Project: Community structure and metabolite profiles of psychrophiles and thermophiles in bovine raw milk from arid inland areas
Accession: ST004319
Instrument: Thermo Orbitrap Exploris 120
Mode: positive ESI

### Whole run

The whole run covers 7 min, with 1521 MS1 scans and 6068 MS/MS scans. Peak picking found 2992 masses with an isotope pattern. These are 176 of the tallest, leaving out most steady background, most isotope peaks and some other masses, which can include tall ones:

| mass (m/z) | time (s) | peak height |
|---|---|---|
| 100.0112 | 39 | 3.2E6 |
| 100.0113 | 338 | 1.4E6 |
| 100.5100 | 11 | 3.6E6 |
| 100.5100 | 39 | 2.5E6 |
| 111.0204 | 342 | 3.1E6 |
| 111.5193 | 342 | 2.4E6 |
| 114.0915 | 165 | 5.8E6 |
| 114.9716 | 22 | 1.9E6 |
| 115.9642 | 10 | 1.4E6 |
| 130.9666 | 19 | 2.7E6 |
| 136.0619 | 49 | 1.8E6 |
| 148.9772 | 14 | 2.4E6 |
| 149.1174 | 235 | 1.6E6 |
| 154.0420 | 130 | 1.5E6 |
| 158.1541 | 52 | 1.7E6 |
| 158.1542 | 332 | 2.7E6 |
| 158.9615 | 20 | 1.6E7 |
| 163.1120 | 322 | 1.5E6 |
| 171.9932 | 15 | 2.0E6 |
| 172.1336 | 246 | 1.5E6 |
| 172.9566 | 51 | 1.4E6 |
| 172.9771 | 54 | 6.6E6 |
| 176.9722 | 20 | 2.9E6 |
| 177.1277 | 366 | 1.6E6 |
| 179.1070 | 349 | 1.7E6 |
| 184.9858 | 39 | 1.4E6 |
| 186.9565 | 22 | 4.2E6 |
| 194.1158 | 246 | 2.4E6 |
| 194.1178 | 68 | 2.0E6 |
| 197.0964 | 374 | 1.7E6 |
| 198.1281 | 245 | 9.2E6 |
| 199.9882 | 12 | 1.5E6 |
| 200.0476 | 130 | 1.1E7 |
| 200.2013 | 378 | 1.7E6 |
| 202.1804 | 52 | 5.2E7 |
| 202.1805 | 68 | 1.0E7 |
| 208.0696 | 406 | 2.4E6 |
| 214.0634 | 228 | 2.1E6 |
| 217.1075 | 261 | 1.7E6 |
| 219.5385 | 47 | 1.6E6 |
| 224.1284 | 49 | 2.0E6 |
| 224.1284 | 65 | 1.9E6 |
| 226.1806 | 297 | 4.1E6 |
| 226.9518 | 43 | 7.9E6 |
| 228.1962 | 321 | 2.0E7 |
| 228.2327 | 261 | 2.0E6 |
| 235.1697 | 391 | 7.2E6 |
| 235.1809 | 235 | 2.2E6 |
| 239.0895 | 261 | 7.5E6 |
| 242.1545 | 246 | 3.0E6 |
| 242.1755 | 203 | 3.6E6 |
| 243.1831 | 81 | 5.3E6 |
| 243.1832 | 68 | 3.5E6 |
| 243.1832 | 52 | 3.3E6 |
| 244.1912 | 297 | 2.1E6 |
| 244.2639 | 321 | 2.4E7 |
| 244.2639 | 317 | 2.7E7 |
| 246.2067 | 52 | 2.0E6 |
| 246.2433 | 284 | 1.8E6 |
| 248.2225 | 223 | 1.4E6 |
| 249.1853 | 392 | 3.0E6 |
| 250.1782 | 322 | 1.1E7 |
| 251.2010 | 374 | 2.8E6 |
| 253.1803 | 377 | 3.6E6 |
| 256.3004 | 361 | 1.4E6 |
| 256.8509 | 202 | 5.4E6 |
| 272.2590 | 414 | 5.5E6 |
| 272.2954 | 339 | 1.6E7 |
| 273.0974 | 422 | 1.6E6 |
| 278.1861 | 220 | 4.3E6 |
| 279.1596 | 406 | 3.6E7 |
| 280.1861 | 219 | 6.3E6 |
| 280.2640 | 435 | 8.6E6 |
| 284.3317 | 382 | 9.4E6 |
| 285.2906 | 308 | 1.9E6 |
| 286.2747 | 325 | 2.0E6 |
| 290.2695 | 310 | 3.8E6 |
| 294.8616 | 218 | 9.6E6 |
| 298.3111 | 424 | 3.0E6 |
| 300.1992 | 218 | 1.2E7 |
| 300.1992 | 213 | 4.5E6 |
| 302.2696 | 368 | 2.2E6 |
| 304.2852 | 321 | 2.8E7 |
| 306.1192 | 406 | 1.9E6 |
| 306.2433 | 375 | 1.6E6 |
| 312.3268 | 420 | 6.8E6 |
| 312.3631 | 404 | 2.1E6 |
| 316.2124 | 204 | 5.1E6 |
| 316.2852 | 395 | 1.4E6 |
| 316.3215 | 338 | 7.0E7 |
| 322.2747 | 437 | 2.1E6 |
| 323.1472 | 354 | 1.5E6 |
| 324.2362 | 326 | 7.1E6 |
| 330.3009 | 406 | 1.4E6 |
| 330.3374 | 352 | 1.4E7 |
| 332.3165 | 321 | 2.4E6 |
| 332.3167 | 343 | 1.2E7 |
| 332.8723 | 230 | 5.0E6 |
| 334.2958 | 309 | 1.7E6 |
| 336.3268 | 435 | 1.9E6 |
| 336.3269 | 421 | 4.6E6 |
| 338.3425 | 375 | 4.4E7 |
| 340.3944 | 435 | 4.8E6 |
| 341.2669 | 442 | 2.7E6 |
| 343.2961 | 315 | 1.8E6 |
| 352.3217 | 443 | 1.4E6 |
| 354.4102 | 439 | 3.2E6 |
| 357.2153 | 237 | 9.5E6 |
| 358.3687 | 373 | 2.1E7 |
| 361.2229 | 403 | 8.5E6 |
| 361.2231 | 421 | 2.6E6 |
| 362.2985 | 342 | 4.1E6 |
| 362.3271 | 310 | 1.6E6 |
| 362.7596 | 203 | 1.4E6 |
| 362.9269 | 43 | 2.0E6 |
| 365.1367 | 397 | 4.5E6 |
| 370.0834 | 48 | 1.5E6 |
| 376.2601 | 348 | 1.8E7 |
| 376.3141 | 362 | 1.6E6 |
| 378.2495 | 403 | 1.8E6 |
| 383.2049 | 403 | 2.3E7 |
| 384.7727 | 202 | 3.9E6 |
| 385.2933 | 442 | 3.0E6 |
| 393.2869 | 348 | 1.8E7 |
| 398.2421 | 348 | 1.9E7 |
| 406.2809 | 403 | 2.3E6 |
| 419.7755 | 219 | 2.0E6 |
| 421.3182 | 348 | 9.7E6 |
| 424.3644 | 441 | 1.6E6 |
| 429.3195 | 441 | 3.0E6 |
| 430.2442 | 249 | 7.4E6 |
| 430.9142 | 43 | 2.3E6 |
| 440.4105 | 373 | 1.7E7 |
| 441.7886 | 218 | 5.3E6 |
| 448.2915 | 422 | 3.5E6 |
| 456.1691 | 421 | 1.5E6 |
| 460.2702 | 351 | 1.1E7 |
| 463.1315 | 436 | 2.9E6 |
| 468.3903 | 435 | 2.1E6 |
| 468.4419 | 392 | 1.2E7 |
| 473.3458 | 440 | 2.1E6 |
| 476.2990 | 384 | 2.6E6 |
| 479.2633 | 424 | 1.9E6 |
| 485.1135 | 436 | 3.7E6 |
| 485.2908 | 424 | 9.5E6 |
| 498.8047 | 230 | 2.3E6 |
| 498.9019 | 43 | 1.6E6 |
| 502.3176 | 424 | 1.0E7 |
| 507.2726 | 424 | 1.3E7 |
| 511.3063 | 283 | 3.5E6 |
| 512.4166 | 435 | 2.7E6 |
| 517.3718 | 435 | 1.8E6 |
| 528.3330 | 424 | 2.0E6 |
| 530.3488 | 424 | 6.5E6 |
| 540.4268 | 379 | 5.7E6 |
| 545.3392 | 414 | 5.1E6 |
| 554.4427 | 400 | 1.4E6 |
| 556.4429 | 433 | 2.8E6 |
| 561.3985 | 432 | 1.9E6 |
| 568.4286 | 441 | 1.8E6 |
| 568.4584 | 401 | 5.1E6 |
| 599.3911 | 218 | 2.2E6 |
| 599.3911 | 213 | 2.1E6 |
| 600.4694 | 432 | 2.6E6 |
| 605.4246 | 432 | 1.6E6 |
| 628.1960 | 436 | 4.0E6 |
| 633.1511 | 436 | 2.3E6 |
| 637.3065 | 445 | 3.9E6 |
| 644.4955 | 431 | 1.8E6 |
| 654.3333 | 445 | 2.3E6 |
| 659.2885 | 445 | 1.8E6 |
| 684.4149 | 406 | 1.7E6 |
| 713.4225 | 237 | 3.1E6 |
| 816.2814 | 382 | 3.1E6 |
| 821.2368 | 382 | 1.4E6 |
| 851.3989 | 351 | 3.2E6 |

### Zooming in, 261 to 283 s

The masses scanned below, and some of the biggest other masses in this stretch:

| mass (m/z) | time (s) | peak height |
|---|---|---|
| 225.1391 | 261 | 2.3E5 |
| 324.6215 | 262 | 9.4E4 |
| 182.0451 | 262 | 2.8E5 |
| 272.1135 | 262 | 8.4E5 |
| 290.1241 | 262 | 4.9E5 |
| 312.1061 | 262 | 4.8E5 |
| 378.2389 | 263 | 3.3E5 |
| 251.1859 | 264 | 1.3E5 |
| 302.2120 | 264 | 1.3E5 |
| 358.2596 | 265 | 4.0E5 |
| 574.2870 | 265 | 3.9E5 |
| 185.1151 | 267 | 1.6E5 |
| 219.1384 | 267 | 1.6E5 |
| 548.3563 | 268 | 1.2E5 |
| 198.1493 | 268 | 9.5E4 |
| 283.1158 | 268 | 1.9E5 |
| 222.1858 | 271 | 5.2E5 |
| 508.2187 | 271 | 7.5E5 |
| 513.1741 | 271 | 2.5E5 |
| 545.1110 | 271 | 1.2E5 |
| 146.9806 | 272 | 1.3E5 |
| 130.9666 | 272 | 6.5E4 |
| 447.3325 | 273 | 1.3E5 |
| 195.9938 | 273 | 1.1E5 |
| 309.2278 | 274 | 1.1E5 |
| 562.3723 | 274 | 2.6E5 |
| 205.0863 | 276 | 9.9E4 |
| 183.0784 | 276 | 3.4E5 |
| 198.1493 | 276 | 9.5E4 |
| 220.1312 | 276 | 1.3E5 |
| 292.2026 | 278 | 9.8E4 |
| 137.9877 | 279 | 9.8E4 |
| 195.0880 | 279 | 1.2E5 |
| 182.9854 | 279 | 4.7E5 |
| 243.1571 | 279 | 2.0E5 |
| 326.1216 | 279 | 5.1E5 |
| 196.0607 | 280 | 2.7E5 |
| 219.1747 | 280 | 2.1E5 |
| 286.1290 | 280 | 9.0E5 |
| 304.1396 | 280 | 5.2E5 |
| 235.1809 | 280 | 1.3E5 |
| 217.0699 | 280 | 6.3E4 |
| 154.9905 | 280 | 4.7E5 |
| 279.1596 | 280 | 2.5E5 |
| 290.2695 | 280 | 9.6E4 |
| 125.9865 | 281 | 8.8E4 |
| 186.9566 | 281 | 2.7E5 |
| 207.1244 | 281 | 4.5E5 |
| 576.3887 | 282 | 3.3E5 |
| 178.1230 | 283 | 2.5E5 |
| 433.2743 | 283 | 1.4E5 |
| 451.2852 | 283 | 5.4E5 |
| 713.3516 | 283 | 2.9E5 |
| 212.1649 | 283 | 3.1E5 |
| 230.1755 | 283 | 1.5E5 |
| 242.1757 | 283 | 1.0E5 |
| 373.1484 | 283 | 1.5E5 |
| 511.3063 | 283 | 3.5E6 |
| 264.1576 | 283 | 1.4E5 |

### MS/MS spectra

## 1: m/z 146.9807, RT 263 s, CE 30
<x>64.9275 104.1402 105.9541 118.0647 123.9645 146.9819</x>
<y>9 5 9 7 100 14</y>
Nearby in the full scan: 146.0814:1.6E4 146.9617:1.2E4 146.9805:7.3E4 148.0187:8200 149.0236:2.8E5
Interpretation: Reads as inorganic or metal-containing ion. (p = 0.65)

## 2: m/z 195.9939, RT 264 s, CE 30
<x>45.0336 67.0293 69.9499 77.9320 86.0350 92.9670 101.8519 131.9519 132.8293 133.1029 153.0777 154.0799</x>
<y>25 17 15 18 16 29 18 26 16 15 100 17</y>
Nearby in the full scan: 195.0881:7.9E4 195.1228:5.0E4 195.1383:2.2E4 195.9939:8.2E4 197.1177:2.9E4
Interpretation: Unknown.

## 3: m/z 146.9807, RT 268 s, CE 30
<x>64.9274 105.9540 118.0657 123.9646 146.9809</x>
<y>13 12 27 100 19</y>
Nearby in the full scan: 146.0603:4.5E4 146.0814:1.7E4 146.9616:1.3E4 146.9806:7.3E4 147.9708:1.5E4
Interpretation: Reads as inorganic or metal-containing ion. (p = 0.80)

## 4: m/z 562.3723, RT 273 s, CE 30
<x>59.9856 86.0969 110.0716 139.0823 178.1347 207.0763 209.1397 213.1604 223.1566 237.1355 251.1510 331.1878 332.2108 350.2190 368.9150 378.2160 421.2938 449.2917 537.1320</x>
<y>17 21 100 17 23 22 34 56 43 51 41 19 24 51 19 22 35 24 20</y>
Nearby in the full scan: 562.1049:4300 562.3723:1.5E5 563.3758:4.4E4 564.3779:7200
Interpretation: C28H48N7O5+; most likely C28H47N7O5 as [M+H]+. No structure assigned. (p = 0.90). Class: Carboxylic acids and derivatives.
Peak formulas, by exact mass:
- m/z 449.2917 C27H37N4O2+
- m/z 421.2938 C21H37N6O3+
- m/z 378.2160 C20H30N2O5+•
- m/z 350.2190 C17H28N5O3+
- m/z 332.2108 C19H28N2O3+•
- m/z 331.1878 C16H23N6O2+
- m/z 251.1510 C12H19N4O2+
- m/z 237.1355 C11H17N4O2+
- m/z 223.1566 C11H19N4O+
- m/z 213.1604 C11H21N2O2+
- m/z 207.0763 C10H11N2O3+
- m/z 178.1347 C10H16N3+
- m/z 110.0716 C5H8N3+
- m/z 86.0969 C5H12N+

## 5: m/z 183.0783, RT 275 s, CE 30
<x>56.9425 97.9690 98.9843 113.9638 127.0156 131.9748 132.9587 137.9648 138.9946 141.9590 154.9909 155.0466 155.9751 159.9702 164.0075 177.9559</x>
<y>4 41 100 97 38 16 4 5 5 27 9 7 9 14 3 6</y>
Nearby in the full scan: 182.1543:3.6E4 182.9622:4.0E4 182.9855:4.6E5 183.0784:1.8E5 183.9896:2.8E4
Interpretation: Tentative composition C6H16O4P+. A better scan would help confirm this. Some main peaks are unassigned, so the spectrum may be mixed. The spectrum may be mixed.

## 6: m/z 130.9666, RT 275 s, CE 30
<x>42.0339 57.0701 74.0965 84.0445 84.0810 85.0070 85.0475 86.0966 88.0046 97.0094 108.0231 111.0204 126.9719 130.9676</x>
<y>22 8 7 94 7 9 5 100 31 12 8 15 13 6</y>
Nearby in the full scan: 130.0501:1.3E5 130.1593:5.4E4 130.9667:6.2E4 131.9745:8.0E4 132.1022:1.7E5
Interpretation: No annotation. The spectrum may be mixed.

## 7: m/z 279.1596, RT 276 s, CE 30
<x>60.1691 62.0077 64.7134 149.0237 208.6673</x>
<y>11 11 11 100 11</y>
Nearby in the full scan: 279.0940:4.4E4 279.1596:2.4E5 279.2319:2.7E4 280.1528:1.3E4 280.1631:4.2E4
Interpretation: Composition C16H23O4+; not identified further. (p = 0.98). Class: Benzene and substituted derivatives. A better scan would help confirm this.
Chance of each structure for C16H22O4 [M+H]+:
- Dibutyl phthalate, CCCCOC(=O)c1ccccc1C(=O)OCCCC: 0.31
- Octyl hydrogen phthalate, CCCCCCCCOC(=O)c1ccccc1C(=O)O: 0.03
- Diisobutyl phthalate, CC(C)COC(=O)c1ccccc1C(=O)OCC(C)C: 0.03
- not listed: 0.63
Peak formulas, by exact mass:
- m/z 149.0237 C8H5O3+

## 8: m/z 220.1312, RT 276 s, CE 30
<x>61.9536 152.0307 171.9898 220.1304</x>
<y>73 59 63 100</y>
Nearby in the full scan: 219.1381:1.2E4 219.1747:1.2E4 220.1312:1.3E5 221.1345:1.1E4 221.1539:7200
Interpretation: Composition C11H19NNaO2+; not identified further. This ion alone may not settle the call. Some main peaks are unassigned, so the spectrum may be mixed.

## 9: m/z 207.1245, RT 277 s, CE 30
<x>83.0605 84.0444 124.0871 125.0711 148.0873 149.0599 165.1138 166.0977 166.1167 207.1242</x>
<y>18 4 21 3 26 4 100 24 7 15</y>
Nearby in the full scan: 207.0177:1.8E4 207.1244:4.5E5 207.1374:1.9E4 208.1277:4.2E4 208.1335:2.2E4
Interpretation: Composition C10H15N4O+; not identified further. (p = 0.95).
Peak formulas, by exact mass:
- m/z 207.1242 C10H15N4O+ precursor
- m/z 166.0977 C8H12N3O+ (loss of C2H3N)
- m/z 165.1138 C8H13N4+ (loss of C2H2O)
- m/z 148.0873 C8H10N3+ (loss of C2H5NO)
- m/z 124.0871 C6H10N3+ (loss of C4H5NO)
- m/z 84.0444 C4H6NO+
- m/z 83.0605 C4H7N2+

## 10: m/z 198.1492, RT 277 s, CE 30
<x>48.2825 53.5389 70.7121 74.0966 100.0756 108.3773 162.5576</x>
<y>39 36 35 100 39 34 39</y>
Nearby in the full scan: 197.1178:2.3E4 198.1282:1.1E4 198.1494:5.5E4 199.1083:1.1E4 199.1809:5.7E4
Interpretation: Composition C11H20NO2+; not identified further. A better scan would help confirm this. Some main peaks are unassigned, so the spectrum may be mixed.

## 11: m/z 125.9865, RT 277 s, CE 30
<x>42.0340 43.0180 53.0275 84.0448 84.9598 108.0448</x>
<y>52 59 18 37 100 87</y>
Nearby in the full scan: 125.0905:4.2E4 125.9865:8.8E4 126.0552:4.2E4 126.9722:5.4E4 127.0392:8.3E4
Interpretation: Reads as inorganic or metal-containing ion. (p = 0.80)

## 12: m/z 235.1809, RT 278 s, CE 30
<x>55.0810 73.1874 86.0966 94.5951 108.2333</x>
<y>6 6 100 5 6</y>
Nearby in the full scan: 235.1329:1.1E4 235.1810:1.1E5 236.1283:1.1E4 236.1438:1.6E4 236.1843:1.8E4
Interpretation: C14H23N2O+; most likely C14H22N2O as [M+H]+. No structure assigned. A better scan would help confirm this. (p = 0.91).
Peak formulas, by exact mass:
- m/z 86.0966 C5H12N+

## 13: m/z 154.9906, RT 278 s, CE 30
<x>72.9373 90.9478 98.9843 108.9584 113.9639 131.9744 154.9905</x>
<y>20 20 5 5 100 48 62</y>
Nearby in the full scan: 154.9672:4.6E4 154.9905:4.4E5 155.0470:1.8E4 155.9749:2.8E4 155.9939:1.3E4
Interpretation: Reads as inorganic or metal-containing ion. (p = 0.80)

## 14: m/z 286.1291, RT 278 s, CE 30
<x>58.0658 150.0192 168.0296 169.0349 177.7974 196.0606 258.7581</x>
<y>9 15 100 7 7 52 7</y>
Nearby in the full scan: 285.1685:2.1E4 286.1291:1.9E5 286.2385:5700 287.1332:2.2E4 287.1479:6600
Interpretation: C13H20NO6+; most likely C13H19NO6 as [M+H]+. No structure assigned. (p = 0.80).
Peak formulas, by exact mass:
- m/z 196.0606 C9H10NO4+ (loss of C4H10O2)
- m/z 168.0296 C7H6NO4+
- m/z 150.0192 C7H4NO3+
- m/z 58.0658 C3H8N+

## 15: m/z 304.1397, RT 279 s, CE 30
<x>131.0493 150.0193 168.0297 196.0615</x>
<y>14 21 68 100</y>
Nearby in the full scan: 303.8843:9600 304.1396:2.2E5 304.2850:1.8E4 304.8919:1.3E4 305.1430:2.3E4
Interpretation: Composition C13H22NO7+; not identified further. This ion alone may not settle the call. Some main peaks are unassigned, so the spectrum may be mixed.

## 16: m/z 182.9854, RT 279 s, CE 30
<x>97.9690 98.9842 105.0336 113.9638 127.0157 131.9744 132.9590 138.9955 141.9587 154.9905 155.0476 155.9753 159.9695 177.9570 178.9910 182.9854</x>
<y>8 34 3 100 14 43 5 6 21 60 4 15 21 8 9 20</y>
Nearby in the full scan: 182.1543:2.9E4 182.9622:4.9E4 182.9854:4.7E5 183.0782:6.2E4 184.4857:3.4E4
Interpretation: Reads as inorganic or metal-containing ion. (p = 0.80)

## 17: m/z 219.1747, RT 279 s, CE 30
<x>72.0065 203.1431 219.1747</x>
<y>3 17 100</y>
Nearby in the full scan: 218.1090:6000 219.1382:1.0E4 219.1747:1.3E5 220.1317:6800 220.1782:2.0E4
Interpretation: Composition C15H23O+; not identified further. A better scan would help confirm this. (p = 0.97).
Peak formulas, by exact mass:
- m/z 219.1747 C15H23O+ precursor
- m/z 203.1431 C14H19O+ (loss of CH4)

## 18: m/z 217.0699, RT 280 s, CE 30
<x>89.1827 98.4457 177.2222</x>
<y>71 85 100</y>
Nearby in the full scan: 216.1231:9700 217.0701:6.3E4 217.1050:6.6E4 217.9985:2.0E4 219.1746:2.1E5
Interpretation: Composition C8H10N4NaO2+; not identified further. This ion alone may not settle the call. The spectrum may be mixed.

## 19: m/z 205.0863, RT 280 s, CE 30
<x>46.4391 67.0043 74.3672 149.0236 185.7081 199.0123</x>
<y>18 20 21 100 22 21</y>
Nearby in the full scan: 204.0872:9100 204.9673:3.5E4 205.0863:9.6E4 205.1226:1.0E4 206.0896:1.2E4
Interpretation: Composition C12H13O3+; not identified further. Some main peaks are unassigned, so the spectrum may be mixed.

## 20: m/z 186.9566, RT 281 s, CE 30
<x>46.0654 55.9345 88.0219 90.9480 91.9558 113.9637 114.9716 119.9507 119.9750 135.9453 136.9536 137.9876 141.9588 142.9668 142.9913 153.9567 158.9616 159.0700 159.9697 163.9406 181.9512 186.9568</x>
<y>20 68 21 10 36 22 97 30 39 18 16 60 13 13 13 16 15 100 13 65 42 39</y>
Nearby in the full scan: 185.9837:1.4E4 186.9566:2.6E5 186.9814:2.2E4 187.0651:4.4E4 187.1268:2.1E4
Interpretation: Reads as inorganic or metal-containing ion. (p = 0.80)

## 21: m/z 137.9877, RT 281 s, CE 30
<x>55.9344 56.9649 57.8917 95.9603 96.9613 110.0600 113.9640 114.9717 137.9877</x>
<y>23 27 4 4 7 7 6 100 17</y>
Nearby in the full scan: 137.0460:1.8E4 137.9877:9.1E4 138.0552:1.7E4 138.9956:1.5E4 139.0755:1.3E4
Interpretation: Reads as inorganic or metal-containing ion. (p = 0.80)

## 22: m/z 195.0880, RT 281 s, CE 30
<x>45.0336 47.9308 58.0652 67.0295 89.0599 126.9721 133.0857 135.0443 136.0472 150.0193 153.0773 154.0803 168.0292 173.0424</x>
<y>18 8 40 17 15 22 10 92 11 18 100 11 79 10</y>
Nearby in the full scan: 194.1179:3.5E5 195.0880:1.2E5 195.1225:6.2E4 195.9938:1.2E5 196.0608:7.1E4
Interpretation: Tentative composition C8H11N4O2+.

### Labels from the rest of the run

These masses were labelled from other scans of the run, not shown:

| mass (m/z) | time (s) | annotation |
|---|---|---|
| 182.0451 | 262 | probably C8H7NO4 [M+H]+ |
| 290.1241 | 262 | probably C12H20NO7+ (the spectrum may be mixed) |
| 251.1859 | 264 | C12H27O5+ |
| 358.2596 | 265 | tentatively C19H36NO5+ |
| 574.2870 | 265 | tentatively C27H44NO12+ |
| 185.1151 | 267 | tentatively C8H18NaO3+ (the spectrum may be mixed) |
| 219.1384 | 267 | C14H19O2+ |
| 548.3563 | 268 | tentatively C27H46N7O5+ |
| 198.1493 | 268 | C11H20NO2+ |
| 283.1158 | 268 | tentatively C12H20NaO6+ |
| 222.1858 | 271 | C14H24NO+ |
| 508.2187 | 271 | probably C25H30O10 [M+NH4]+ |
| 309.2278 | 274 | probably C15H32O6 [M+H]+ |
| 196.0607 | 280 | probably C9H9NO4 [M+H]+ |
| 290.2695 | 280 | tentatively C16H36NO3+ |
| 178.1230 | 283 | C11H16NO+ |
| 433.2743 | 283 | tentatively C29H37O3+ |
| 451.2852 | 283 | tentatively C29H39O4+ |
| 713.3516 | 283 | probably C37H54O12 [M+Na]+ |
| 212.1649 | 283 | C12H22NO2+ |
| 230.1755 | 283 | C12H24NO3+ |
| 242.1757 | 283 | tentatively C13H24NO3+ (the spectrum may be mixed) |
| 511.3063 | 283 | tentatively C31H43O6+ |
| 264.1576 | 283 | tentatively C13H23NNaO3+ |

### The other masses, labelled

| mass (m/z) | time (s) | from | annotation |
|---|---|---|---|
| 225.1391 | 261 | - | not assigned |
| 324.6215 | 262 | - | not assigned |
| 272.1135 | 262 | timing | probably [M+H-H2O]+ of the molecule that gives 290.1241 (C12H19NO7) |
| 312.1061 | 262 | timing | probably [M+Na]+ of the molecule that gives 290.1241 (C12H19NO7) |
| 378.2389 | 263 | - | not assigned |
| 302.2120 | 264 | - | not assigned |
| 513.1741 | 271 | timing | probably [M+Na]+ of the molecule that gives 508.2187 (C25H30O10) |
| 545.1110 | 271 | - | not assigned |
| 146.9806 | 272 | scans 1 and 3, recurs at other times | probably an inorganic or metal-containing ion (perhaps background, or a peak's tail) |
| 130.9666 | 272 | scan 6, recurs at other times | not assigned (perhaps background, or a peak's tail) |
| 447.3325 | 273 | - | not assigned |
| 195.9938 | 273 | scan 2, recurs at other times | not assigned (perhaps background, or a peak's tail) |
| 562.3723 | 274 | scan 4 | probably C28H47N7O5 [M+H]+ |
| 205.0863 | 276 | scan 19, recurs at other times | probably C12H13O3+ (the spectrum may be mixed) (perhaps background, or a peak's tail) |
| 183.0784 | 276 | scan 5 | tentatively C6H16O4P+ (the spectrum may be mixed) |
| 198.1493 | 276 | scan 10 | probably C11H20NO2+ (the spectrum may be mixed) |
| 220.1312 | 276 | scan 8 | probably C11H19NNaO2+ (the spectrum may be mixed) |
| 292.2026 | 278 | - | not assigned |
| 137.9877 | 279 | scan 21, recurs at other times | probably an inorganic or metal-containing ion (perhaps background, or a peak's tail) |
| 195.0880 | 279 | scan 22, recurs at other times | tentatively C8H11N4O2+ (perhaps background, or a peak's tail) |
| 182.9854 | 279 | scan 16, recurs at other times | probably an inorganic or metal-containing ion (perhaps background, or a peak's tail) |
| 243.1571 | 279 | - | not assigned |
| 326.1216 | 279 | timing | probably [M+Na]+ of the molecule that gives 304.1396 (C13H21NO7) |
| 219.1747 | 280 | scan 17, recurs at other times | probably C15H23O+ (perhaps background, or a peak's tail) |
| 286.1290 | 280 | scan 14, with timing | probably [M+H-H2O]+ of the molecule that gives 304.1396 (C13H21NO7) |
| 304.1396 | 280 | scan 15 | probably C13H22NO7+ (the spectrum may be mixed), which with 326.1216 and 286.1290 fits [M+H]+ of C13H21NO7 |
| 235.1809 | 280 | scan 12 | probably C14H22N2O [M+H]+ |
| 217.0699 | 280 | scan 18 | probably C8H10N4NaO2+ (the spectrum may be mixed) |
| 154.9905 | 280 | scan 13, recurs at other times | probably an inorganic or metal-containing ion (perhaps background, or a peak's tail) |
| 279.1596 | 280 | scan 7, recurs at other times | probably C16H23O4+ (perhaps background, or a peak's tail) |
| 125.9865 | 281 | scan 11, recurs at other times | probably an inorganic or metal-containing ion (perhaps background, or a peak's tail) |
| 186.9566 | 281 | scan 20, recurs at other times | probably an inorganic or metal-containing ion (perhaps background, or a peak's tail) |
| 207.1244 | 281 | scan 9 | C10H15N4O+ |
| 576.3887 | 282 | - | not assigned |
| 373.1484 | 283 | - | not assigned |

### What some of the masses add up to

- At 262 s, 3 masses probably come from one molecule, C12H19NO7: 290.1241 [M+H]+, 312.1061 [M+Na]+ and 272.1135 [M+H-H2O]+.
- At 271 s, 2 masses probably come from one molecule, C25H30O10: 508.2187 [M+NH4]+ and 513.1741 [M+Na]+.
- At 280 s, 3 masses probably come from one molecule, C13H21NO7: 304.1396 [M+H]+, 326.1216 [M+Na]+ and 286.1290 [M+H-H2O]+.